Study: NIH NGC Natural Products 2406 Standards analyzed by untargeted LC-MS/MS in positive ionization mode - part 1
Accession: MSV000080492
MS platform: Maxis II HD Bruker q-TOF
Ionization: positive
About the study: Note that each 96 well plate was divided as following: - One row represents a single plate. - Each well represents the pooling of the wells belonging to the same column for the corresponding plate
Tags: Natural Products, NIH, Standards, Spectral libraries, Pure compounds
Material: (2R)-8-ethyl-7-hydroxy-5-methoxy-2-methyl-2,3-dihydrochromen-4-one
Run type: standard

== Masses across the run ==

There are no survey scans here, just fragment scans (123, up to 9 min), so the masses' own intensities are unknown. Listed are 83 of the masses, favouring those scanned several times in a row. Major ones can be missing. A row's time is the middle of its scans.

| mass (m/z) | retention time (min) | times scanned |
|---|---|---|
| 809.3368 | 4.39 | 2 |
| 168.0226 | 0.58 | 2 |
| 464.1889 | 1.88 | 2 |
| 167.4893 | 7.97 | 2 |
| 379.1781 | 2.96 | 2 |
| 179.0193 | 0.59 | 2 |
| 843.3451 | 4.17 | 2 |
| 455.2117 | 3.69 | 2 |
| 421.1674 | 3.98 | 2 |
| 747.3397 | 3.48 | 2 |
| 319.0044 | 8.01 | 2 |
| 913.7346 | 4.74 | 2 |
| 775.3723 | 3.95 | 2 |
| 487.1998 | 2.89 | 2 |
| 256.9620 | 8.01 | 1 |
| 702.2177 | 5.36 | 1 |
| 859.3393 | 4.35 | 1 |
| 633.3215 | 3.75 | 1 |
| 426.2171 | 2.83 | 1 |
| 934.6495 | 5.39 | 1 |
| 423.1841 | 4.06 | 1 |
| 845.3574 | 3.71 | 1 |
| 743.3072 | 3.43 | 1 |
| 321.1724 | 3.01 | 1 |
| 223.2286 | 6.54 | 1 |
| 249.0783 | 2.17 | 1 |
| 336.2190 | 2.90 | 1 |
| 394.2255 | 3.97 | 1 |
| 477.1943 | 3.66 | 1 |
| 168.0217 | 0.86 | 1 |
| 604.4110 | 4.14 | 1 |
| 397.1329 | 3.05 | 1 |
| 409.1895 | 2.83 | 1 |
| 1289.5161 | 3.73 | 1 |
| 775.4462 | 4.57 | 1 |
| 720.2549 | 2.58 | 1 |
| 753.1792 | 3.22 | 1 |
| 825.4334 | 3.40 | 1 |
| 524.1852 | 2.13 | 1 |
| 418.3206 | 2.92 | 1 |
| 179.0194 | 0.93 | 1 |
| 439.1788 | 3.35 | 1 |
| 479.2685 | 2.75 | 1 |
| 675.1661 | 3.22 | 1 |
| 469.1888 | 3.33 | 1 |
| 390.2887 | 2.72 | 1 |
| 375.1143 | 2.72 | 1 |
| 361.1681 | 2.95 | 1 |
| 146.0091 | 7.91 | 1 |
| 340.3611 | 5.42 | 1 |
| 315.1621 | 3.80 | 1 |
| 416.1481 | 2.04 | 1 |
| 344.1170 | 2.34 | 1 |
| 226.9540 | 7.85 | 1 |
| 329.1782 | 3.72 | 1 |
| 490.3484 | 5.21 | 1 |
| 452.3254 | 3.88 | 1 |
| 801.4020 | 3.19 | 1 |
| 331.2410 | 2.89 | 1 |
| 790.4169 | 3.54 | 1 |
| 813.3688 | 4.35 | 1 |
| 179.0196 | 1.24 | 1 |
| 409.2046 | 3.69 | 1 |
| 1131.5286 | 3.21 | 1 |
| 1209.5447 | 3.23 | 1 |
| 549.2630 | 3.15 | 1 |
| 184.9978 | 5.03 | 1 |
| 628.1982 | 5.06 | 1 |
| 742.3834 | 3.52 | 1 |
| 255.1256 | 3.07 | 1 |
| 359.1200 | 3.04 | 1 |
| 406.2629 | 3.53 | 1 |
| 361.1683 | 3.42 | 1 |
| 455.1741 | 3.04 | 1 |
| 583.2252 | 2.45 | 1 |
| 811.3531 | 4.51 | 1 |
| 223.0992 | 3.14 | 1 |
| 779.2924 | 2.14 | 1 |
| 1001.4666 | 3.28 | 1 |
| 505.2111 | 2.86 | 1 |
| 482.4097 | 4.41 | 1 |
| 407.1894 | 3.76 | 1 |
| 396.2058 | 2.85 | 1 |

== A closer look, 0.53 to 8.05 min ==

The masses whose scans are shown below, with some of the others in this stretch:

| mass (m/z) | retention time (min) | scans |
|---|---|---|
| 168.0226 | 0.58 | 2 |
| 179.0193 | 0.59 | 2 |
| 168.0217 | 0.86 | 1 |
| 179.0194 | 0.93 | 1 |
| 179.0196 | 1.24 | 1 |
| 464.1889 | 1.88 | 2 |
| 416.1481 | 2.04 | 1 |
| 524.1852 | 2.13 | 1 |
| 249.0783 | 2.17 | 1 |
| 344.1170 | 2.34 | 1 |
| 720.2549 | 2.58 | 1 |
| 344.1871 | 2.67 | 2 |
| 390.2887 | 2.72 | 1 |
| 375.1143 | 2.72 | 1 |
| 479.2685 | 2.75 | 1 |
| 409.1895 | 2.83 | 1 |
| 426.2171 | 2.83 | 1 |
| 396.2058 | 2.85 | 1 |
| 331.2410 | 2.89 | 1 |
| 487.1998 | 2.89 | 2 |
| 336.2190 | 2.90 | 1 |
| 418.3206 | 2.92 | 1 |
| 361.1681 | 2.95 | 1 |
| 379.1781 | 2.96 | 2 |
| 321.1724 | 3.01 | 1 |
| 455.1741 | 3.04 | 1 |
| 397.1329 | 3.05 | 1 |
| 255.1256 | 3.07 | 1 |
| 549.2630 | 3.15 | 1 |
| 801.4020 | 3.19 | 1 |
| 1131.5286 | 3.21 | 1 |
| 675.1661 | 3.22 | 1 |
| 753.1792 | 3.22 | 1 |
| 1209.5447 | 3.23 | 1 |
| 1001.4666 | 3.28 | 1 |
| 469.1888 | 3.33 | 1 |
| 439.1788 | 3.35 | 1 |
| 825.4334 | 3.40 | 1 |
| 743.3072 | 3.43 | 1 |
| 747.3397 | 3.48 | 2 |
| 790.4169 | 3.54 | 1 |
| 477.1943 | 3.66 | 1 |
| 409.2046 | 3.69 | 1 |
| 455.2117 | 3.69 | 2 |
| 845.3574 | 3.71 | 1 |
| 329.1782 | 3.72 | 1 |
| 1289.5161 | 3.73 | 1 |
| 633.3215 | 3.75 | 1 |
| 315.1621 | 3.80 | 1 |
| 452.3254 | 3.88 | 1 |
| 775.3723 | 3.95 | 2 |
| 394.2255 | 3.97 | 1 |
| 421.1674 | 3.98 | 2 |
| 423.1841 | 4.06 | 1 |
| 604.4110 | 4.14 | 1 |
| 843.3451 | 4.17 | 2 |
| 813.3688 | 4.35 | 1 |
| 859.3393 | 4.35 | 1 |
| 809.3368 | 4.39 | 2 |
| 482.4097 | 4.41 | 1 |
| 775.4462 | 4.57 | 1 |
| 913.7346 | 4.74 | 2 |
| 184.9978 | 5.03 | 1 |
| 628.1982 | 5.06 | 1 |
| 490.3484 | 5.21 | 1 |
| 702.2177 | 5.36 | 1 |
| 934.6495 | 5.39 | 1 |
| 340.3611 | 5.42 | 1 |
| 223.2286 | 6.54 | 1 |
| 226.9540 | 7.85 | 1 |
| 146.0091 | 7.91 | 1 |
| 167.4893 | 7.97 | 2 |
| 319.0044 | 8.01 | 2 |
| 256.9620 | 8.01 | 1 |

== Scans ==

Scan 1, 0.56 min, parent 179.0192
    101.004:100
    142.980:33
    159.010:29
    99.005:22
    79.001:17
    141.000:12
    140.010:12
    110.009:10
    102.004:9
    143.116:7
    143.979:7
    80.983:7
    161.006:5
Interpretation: Ion formula probably C4H12NaO2S2+. Some main peaks are unassigned, so the spectrum may be mixed.

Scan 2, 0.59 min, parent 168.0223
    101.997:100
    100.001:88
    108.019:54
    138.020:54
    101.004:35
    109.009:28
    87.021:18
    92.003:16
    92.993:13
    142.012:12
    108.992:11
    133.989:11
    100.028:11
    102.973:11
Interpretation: Probably not a sample metabolite as such: magnesium adduct ion, MgC5H8N2OS+.

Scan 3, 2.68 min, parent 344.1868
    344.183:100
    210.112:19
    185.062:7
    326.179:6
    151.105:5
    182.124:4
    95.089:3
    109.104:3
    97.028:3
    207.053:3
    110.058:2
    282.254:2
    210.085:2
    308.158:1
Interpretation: Ion formula probably C20H26NO4+. This ion alone may not settle the call.
Fragment ions:
- m/z 97.028 C5H5O2+
- m/z 110.058 C6H8NO+
- m/z 185.062 C12H9O2+
- m/z 210.112 C11H16NO3+
- m/z 326.179 C20H24NO3+ (loss of H2O)
- m/z 344.183 C20H26NO4+ (precursor)

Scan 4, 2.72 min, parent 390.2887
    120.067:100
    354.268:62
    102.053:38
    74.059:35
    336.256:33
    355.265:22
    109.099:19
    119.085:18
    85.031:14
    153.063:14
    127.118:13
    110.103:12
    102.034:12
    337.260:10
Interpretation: Ion formula probably C20H40NO6+. A better scan would help confirm this.
Fragment ions:
- m/z 74.059 C3H8NO+
- m/z 102.034 C7H4N+
- m/z 102.053 C4H8NO2+
- m/z 109.099 C8H13+
- m/z 119.085 C9H11+
- m/z 120.067 C4H10NO3+
- m/z 336.256 C20H34NO3+ (loss of 3 H2O)
- m/z 354.268 C20H36NO4+ (loss of 2 H2O)

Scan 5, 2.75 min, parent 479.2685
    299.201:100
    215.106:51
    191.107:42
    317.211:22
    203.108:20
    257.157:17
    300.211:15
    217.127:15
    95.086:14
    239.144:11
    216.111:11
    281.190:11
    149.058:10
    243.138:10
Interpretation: The ion is C26H39O8+.
Fragment ions:
- m/z 95.086 C7H11+
- m/z 149.058 C9H9O2+
- m/z 191.107 C12H15O2+
- m/z 203.108 C13H15O2+
- m/z 215.106 C14H15O2+
- m/z 239.144 C17H19O+
- m/z 243.138 C16H19O2+
- m/z 281.190 C20H25O+
- m/z 299.201 C20H27O2+
- m/z 317.211 C20H29O3+
Structure candidates for C26H40O9 [M+H-H2O]+, most likely first:
- CC(C)c1cc2c(c(O)c1OC1OC(CO)C(O)C(O)C1O)CC1(O)CCC(O)C(C)(C)C1CC2 0.27
- not listed 0.73

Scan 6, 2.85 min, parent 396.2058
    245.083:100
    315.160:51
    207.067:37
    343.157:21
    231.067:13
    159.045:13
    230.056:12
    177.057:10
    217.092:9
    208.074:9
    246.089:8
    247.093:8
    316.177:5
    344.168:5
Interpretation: Ion formula probably C20H30NO7+. Some main peaks are unassigned, so the spectrum may be mixed.

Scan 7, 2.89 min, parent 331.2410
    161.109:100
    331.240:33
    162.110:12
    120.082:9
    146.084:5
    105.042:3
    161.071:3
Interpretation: Ion formula probably C20H31N2O2+.
Fragment ions:
- m/z 120.082 C8H10N+
- m/z 161.109 C10H13N2+
- m/z 331.240 C20H31N2O2+ (precursor)

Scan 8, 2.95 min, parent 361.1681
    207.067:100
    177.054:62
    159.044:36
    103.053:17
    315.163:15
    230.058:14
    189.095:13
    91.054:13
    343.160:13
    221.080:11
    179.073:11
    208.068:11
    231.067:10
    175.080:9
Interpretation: Likely formula C20H24O6 ([M+H]+, ion C20H25O6+).
Fragment ions:
- m/z 91.054 C7H7+
- m/z 103.053 C8H7+
- m/z 159.044 C10H7O2+
- m/z 177.054 C10H9O3+
- m/z 207.067 C11H11O4+
- m/z 221.080 C12H13O4+
- m/z 231.067 C13H11O4+
- m/z 315.163 C19H23O4+ (loss of CH2O2)
Structure candidates for C20H24O6 [M+H]+, most likely first:
- COc1c(C)c2c(c(O)c1CC=C(C)C1CCCC1C(=O)O)C(=O)OC2 0.10
- COc1c(C)c2c(c(O)c1CC=C(C)C1CCC(C(=O)O)C1)C(=O)OC2 0.10
- COc1c(C)c2c(c(O)c1CC=C1CCCC1C(C)C(=O)O)C(=O)OC2 0.08
- COc1c(C)c2c(c(O)c1CC=C(C)CCC=C(C)C(=O)O)C(=O)OC2 0.07
- COc1c(C)c2c(c(O)c1CC=C1CCCCC1CC(=O)O)C(=O)OC2 0.06
- not listed 0.59

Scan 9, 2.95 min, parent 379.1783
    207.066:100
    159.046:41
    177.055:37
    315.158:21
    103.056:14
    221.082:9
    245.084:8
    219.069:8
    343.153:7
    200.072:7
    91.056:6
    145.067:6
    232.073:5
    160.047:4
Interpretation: Ion formula probably C20H27O7+.
Fragment ions:
- m/z 91.056 C7H7+
- m/z 177.055 C10H9O3+
- m/z 207.066 C11H11O4+
- m/z 221.082 C12H13O4+
- m/z 315.158 C19H23O4+ (loss of CH2O2 + H2O)
- m/z 343.153 C20H23O5+ (loss of 2 H2O)
Structure candidates for C20H26O7 [M+H]+, most likely first:
- CCOC(=O)CC(OC)C(C)=CCc1c(O)c2c(c(C)c1OC)COC2=O 0.04
- COC(=O)CC(CCO)C(C)=CCc1c(O)c2c(c(C)c1OC)COC2=O 0.04
- COc1c(C)c2c(c(O)c1CC=C(C)CCC(O)C(C)C(=O)O)C(=O)OC2 (in silico) 0.04
- not listed 0.88

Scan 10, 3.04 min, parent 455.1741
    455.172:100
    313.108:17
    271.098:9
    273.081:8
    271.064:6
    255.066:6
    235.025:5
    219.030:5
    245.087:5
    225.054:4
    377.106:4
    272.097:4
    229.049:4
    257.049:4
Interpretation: Ion formula probably C25H27O8+. A better scan would help confirm this.
Fragment ions:
- m/z 219.030 C11H7O5+
- m/z 225.054 C14H9O3+
- m/z 229.049 C13H9O4+
- m/z 235.025 C11H7O6+
- m/z 255.066 C15H11O4+
- m/z 271.098 C16H15O4+
- m/z 313.108 C18H17O5+
- m/z 377.106 C22H17O6+
- m/z 455.172 C25H27O8+ (precursor)

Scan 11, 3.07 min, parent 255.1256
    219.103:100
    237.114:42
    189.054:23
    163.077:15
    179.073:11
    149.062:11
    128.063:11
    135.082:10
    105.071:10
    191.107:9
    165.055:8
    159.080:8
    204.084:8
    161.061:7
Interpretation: Likely Phomalone, CCCC(=O)c1c(OC)cc(O)c(CCO)c1O or a close isomer (C13H18O5, [M+H]+).
Fragment ions:
- m/z 105.071 C8H9+
- m/z 135.082 C9H11O+
- m/z 159.080 C11H11O+
- m/z 161.061 C10H9O2+
- m/z 163.077 C10H11O2+ (loss of C3H8O3)
- m/z 165.055 C9H9O3+ (loss of C4H10O2)
- m/z 189.054 C11H9O3+
- m/z 191.107 C12H15O2+ (loss of CH2O2 + H2O)
- m/z 219.103 C13H15O3+ (loss of 2 H2O)
- m/z 237.114 C13H17O4+ (loss of H2O)
Structure candidates for C13H18O5 [M+H]+, most likely first:
- Phomalone, CCCC(=O)c1c(OC)cc(O)c(CCO)c1O 0.49
- not listed 0.51

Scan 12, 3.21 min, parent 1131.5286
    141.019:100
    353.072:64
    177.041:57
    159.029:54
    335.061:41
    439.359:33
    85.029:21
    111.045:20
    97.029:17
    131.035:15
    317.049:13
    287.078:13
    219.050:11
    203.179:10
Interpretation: Likely CC1OC(OC2C(OC3C(OC4C(OC5CCC6(C)C(CCC7(C)C6CC=C6C8CC(C)(C(=O)O)CCC8(C)CCC67C)C5(C)C)OC(C(=O)O)C(O)C4O)OC(C(=O)O)C(O)C3O)OC(C(=O)O)C(O)C2O)C(O)C(O)C1O or a close isomer (C54H82O25, [M+H]+).
Fragment ions:
- m/z 85.029 C4H5O2+
- m/z 97.029 C5H5O2+
- m/z 111.045 C6H7O2+
- m/z 131.035 C5H7O4+
- m/z 141.019 C6H5O4+
- m/z 159.029 C6H7O5+
- m/z 177.041 C6H9O6+
- m/z 203.179 C15H23+
- m/z 219.050 C8H11O7+
- m/z 287.078 C12H15O8+
- m/z 317.049 C12H13O10+
- m/z 335.061 C12H15O11+
- m/z 353.072 C12H17O12+
- m/z 439.359 C30H47O2+

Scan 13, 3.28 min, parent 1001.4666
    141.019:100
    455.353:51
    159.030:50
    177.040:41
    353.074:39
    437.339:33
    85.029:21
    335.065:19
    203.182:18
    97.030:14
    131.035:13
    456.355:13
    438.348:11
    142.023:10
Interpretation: Ion formula probably C48H73O22+.
Fragment ions:
- m/z 85.029 C4H5O2+
- m/z 97.030 C5H5O2+
- m/z 131.035 C5H7O4+
- m/z 141.019 C6H5O4+
- m/z 159.030 C6H7O5+
- m/z 177.040 C6H9O6+
- m/z 203.182 C15H23+
- m/z 353.074 C12H17O12+
- m/z 437.339 C30H45O2+
- m/z 455.353 C30H47O3+

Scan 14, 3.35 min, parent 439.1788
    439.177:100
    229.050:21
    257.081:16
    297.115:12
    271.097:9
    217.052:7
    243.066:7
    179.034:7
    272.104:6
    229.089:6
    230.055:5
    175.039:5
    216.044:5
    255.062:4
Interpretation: Ion formula probably C25H27O7+. A better scan would help confirm this.
Fragment ions:
- m/z 175.039 C10H7O3+
- m/z 179.034 C9H7O4+
- m/z 217.052 C12H9O4+
- m/z 229.050 C13H9O4+
- m/z 243.066 C14H11O4+
- m/z 257.081 C15H13O4+
- m/z 271.097 C16H15O4+
- m/z 297.115 C18H17O4+
- m/z 439.177 C25H27O7+ (precursor)

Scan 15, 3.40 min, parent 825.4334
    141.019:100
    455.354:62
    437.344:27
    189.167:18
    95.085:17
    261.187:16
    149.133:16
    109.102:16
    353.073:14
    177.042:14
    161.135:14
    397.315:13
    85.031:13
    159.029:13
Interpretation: Likely formula C42H64O16 ([M+H]+, ion C42H65O16+).
Fragment ions:
- m/z 95.085 C7H11+
- m/z 109.102 C8H13+
- m/z 141.019 C6H5O4+
- m/z 149.133 C11H17+
- m/z 159.029 C6H7O5+
- m/z 261.187 C17H25O2+
- m/z 353.073 C12H17O12+
- m/z 397.315 C27H41O2+
- m/z 455.354 C30H47O3+

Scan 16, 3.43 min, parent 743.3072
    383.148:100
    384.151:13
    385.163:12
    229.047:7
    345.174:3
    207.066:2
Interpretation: Ion formula probably C40H48NaO12+.

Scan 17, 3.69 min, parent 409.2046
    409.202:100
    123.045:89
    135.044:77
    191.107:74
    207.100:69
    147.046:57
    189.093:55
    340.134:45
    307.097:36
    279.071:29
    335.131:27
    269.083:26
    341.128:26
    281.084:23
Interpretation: Ion formula probably C25H29O5+.
Fragment ions:
- m/z 123.045 C7H7O2+
- m/z 135.044 C8H7O2+
- m/z 147.046 C9H7O2+
- m/z 189.093 C12H13O2+
- m/z 191.107 C12H15O2+
- m/z 207.100 C12H15O3+
- m/z 269.083 C16H13O4+
- m/z 281.084 C17H13O4+
- m/z 307.097 C19H15O4+
- m/z 335.131 C21H19O4+ (loss of C4H10O)
- m/z 409.202 C25H29O5+ (precursor)
Structure candidates for C25H28O5 [M+H]+, most likely first:
- CC(C)=CCc1cc2c(c(CC=C(C)C)c1O)OCC(c1ccc(O)cc1O)C2=O 0.23
- not listed 0.77

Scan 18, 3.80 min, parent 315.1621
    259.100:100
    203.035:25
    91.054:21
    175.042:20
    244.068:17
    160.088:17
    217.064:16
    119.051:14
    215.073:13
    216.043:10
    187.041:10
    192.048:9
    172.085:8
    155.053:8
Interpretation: Ion formula probably C19H23O4+. Some main peaks are unassigned, so the spectrum may be mixed.

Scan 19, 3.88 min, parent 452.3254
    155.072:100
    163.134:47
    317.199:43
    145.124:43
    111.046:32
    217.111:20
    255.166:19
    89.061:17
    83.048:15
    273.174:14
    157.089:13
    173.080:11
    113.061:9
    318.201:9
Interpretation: Likely Bis[2-(2-butoxyethoxy)ethyl] hexandioate, CCCCOCCOCCOC(=O)CCCCC(=O)OCCOCCOCCCC or a close isomer (C22H42O8, [M+NH4]+).
Fragment ions:
- m/z 83.048 C5H7O+
- m/z 89.061 C4H9O2+
- m/z 111.046 C6H7O2+
- m/z 113.061 C6H9O2+
- m/z 145.124 C8H17O2+
- m/z 155.072 C8H11O3+
- m/z 163.134 C8H19O3+
- m/z 173.080 C8H13O4+
Structure candidates for C22H42O8 [M+NH4]+, most likely first:
- Bis[2-(2-butoxyethoxy)ethyl] hexandioate, CCCCOCCOCCOC(=O)CCCCC(=O)OCCOCCOCCCC 0.44
- bis[2-[2-(2-methylpropoxy)ethoxy]ethyl] hexanedioate, CC(C)COCCOCCOC(=O)CCCCC(=O)OCCOCCOCC(C)C 0.08
- bis[2-(2-butoxyethoxy)ethyl] 2-propylpropanedioate, CCCCOCCOCCOC(=O)C(CCC)C(=O)OCCOCCOCCCC 0.04
- not listed 0.44

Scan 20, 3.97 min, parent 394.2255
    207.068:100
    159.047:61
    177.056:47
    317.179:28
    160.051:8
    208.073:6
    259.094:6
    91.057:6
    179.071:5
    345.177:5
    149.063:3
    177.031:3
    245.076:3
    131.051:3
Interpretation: The ion is C21H32NO6+. Likely class: Isocoumarans.
Fragment ions:
- m/z 177.056 C10H9O3+
- m/z 179.071 C10H11O3+

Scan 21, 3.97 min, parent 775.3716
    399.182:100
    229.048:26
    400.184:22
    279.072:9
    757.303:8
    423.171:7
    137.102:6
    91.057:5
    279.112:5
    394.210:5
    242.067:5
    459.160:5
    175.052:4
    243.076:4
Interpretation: Likely formula C21H28O6 ([2M+Na]+, ion C42H56NaO12+). This ion alone may not settle the call.
Fragment ions:
- m/z 243.076 C16H12NaO+
- m/z 279.072 C10H15O9+

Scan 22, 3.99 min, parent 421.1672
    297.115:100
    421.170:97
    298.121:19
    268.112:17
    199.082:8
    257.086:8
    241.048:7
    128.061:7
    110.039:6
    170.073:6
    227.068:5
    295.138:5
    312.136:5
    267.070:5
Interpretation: Ion formula probably C25H25O6+. A better scan would help confirm this.
Fragment ions:
- m/z 227.068 C14H11O3+
- m/z 241.048 C14H9O4+
- m/z 297.115 C18H17O4+
Structure candidates for C25H24O6 [M+H]+, most likely first:
- Calophyllic acid, CC1Oc2c3c(c(C(=CC(=O)O)c4ccccc4)c(O)c2C(=O)C1C)OC(C)(C)C=C3 0.26
- not listed 0.74

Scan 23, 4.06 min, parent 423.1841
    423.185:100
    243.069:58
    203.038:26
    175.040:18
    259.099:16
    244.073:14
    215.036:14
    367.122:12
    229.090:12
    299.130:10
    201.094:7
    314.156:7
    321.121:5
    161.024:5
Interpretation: Ion formula probably C25H27O6+. A better scan would help confirm this.

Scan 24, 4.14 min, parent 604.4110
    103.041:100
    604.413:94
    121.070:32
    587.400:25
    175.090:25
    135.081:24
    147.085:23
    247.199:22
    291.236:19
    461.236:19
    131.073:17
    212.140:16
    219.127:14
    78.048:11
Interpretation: Ion formula probably C31H58NO10+. A better scan would help confirm this.
Fragment ions:
- m/z 103.041 C4H7O3+
- m/z 135.081 C9H11O+
- m/z 461.236 C22H37O10+

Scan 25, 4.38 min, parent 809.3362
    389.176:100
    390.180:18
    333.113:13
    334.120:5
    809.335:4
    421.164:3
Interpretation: Ion formula probably C50H49O10+. This ion alone may not settle the call.
Fragment ions:
- m/z 333.113 C21H17O4+
- m/z 809.335 C50H49O10+ (precursor)

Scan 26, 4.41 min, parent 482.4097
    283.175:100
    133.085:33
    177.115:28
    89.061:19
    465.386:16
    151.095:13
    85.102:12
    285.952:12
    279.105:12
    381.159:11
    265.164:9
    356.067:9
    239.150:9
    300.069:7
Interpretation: The ion is C25H56NO7+.
Fragment ions:
- m/z 85.102 C6H13+
- m/z 151.095 C6H15O4+
- m/z 239.150 C10H23O6+
- m/z 265.164 C12H25O6+
- m/z 283.175 C12H27O7+

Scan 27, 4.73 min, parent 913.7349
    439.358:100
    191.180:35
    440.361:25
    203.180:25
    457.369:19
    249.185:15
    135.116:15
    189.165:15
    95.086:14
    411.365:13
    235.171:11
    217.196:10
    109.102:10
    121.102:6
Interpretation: The ion is C60H97O6+.
Fragment ions:
- m/z 95.086 C7H11+
- m/z 109.102 C8H13+
- m/z 121.102 C9H13+
- m/z 135.116 C10H15+
- m/z 189.165 C14H21+
- m/z 191.180 C14H23+
- m/z 203.180 C15H23+
- m/z 217.196 C16H25+
- m/z 235.171 C15H23O2+
- m/z 249.185 C16H25O2+
- m/z 411.365 C29H47O+
- m/z 439.358 C30H47O2+
- m/z 457.369 C30H49O3+

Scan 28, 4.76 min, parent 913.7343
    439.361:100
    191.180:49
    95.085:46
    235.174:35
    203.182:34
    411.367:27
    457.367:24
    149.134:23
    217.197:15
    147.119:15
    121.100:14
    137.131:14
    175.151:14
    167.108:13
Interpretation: The ion is C60H97O6+. A better scan would help confirm this.
Fragment ions:
- m/z 95.085 C7H11+
- m/z 121.100 C9H13+
- m/z 137.131 C10H17+
- m/z 149.134 C11H17+
- m/z 167.108 C10H15O2+
- m/z 191.180 C14H23+
- m/z 203.182 C15H23+
- m/z 217.197 C16H25+
- m/z 411.367 C29H47O+
- m/z 439.361 C30H47O2+
- m/z 457.367 C30H49O3+

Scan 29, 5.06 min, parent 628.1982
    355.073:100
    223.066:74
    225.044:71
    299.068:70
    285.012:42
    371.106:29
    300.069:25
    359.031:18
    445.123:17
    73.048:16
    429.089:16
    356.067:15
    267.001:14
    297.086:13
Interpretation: Reads as siloxane background ion.

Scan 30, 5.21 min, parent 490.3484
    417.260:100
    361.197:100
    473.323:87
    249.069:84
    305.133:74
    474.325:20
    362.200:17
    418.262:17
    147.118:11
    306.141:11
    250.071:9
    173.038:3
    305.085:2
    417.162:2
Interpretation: Ion formula probably C29H49NO3P+. A better scan would help confirm this.
Fragment ions:
- m/z 147.118 C11H15+
- m/z 305.133 C17H22O3P+
- m/z 361.197 C21H30O3P+
- m/z 417.260 C25H38O3P+ (loss of C4H11N)
- m/z 473.323 C29H46O3P+ (loss of NH3)
Structure candidates for C29H45O3P [M+NH4]+, most likely first:
- bis(2,4-ditert-butylphenyl) methyl phosphite, COP(Oc1ccc(C(C)(C)C)cc1C(C)(C)C)Oc1ccc(C(C)(C)C)cc1C(C)(C)C 0.25
- CC(C)(C)c1ccc(OP(C)(=O)Oc2ccc(C(C)(C)C)cc2C(C)(C)C)c(C(C)(C)C)c1 0.07
- not listed 0.68

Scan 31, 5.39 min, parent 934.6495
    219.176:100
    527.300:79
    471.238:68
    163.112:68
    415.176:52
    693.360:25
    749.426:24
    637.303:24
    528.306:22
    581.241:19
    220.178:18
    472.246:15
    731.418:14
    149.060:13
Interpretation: Likely CC(C)(C)c1cc(CCC(=O)OCC(CO)(COC(=O)CCc2cc(C(C)(C)C)c(O)c(C(C)(C)C)c2)COC(=O)CCc2cc(C(C)(C)C)c(O)c(C(C)(C)C)c2)cc(C(C)(C)C)c1O (C56H84O10, [M+NH4]+).
Fragment ions:
- m/z 149.060 C9H9O2+
- m/z 163.112 C11H15O+
- m/z 219.176 C15H23O+ (piece *Cc1cc(C(C)(C)C)c(O)c(C(C)(C)C)c1)
- m/z 415.176 C23H27O7+
- m/z 471.238 C27H35O7+
- m/z 472.246 C30H34NO4+
- m/z 527.300 C31H43O7+
- m/z 581.241 C32H37O10+
- m/z 637.303 C36H45O10+
- m/z 693.360 C40H53O10+
- m/z 749.426 C44H61O10+
Structure candidates for C56H84O10 [M+NH4]+, most likely first:
- CC(C)(C)c1cc(CCC(=O)OCC(CO)(COC(=O)CCc2cc(C(C)(C)C)c(O)c(C(C)(C)C)c2)COC(=O)CCc2cc(C(C)(C)C)c(O)c(C(C)(C)C)c2)cc(C(C)(C)C)c1O 0.74
- not listed 0.26

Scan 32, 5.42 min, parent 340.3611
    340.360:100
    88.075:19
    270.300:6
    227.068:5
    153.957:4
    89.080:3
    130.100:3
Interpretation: The ion is C22H46NO+. A better scan would help confirm this.

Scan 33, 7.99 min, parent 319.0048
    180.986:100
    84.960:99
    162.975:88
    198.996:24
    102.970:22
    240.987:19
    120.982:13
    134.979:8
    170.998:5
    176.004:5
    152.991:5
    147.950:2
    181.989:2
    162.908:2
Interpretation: Reads as inorganic or metal-containing ion.

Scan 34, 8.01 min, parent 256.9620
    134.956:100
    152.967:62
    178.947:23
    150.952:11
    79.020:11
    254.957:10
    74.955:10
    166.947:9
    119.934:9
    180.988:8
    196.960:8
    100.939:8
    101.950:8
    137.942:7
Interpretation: Reads as inorganic or metal-containing ion.

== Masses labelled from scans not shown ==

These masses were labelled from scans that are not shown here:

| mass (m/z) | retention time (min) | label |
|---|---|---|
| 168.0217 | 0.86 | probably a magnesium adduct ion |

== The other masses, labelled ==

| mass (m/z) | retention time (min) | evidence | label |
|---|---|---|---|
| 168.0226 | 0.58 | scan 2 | probably a magnesium adduct ion |
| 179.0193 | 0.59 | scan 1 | tentatively C4H12NaO2S2+ (the spectrum may be mixed) |
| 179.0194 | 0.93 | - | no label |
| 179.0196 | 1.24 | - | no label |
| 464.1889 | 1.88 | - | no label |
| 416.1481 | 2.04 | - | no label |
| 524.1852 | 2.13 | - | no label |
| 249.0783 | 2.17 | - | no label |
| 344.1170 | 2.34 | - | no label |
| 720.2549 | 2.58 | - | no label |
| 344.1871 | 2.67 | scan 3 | tentatively C20H26NO4+ |
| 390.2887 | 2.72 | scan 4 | tentatively C20H40NO6+ |
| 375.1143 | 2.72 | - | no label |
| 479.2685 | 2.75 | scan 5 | C26H39O8+ |
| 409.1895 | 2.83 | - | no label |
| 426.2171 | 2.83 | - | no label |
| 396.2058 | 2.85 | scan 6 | tentatively C20H30NO7+ (the spectrum may be mixed) |
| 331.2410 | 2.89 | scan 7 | tentatively C20H31N2O2+ |
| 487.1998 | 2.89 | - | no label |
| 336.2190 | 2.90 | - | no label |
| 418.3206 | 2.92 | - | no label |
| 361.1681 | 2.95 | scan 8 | probably C20H24O6 [M+H]+ |
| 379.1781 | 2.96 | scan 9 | tentatively C20H27O7+ |
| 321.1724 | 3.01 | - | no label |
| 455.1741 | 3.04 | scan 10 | tentatively C25H27O8+ |
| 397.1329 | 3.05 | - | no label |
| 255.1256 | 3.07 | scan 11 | likely Phomalone or an isomer, C13H18O5 [M+H]+ |
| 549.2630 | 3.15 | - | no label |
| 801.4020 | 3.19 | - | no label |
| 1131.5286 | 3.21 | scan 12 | likely CC1OC(OC2C(OC3C(OC4C(OC5CCC6(C)C(CCC7(C)C6CC=C6C8CC(C)(C(=O)O)CCC8(C)CCC67C)C5(C)C)OC(C(=O)O)C(O)C4O)OC(C(=O)O)C(O)C3O)OC(C(=O)O)C(O)C2O)C(O)C(O)C1O or an isomer, C54H82O25 [M+H]+ |
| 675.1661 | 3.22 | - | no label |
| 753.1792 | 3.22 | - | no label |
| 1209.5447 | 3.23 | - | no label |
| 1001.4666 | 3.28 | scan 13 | tentatively C48H73O22+ |
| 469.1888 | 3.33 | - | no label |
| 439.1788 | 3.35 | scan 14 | tentatively C25H27O7+ |
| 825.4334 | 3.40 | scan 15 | probably C42H64O16 [M+H]+ |
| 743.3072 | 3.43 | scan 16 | tentatively C40H48NaO12+ |
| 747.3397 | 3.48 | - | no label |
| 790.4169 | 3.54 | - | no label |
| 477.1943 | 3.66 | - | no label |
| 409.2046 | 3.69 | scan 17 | tentatively C25H29O5+ |
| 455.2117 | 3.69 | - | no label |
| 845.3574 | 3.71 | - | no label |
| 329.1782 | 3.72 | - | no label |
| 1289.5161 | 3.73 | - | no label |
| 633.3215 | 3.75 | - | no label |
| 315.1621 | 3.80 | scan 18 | tentatively C19H23O4+ (the spectrum may be mixed) |
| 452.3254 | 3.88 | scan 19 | likely Bis[2-(2-butoxyethoxy)ethyl] hexandioate or an isomer, C22H42O8 [M+NH4]+, usually a lab contaminant |
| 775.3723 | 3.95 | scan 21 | probably C21H28O6 [2M+Na]+ |
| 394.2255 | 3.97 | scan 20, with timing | probably [M+NH4]+ of the molecule that gives 775.3723 (C21H28O6) |
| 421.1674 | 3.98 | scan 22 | tentatively C25H25O6+ |
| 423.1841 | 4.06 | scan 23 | tentatively C25H27O6+ |
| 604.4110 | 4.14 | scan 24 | tentatively C31H58NO10+ |
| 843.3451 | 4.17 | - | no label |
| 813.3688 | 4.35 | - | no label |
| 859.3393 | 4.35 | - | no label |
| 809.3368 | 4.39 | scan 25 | tentatively C50H49O10+ |
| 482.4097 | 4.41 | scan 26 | C25H56NO7+ |
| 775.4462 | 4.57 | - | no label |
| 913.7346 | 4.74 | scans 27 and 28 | C60H97O6+ |
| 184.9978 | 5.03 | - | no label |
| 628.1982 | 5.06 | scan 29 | probably a siloxane background ion |
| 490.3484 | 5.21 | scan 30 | tentatively C29H49NO3P+ |
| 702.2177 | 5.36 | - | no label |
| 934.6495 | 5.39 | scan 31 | likely CC(C)(C)c1cc(CCC(=O)OCC(CO)(COC(=O)CCc2cc(C(C)(C)C)c(O)c(C(C)(C)C)c2)COC(=O)CCc2cc(C(C)(C)C)c(O)c(C(C)(C)C)c2)cc(C(C)(C)C)c1O, C56H84O10 [M+NH4]+, usually a lab contaminant |
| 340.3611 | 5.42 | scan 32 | probably C22H46NO+ |
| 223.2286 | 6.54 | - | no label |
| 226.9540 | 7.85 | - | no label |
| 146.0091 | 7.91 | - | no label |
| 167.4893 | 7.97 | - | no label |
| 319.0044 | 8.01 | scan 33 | probably an inorganic or metal-containing ion |
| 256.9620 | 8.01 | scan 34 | probably an inorganic or metal-containing ion |

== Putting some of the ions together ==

- At 3.95 min, 2 masses probably come from one molecule, C21H28O6: 775.3723 [2M+Na]+ and 394.2255 [M+NH4]+.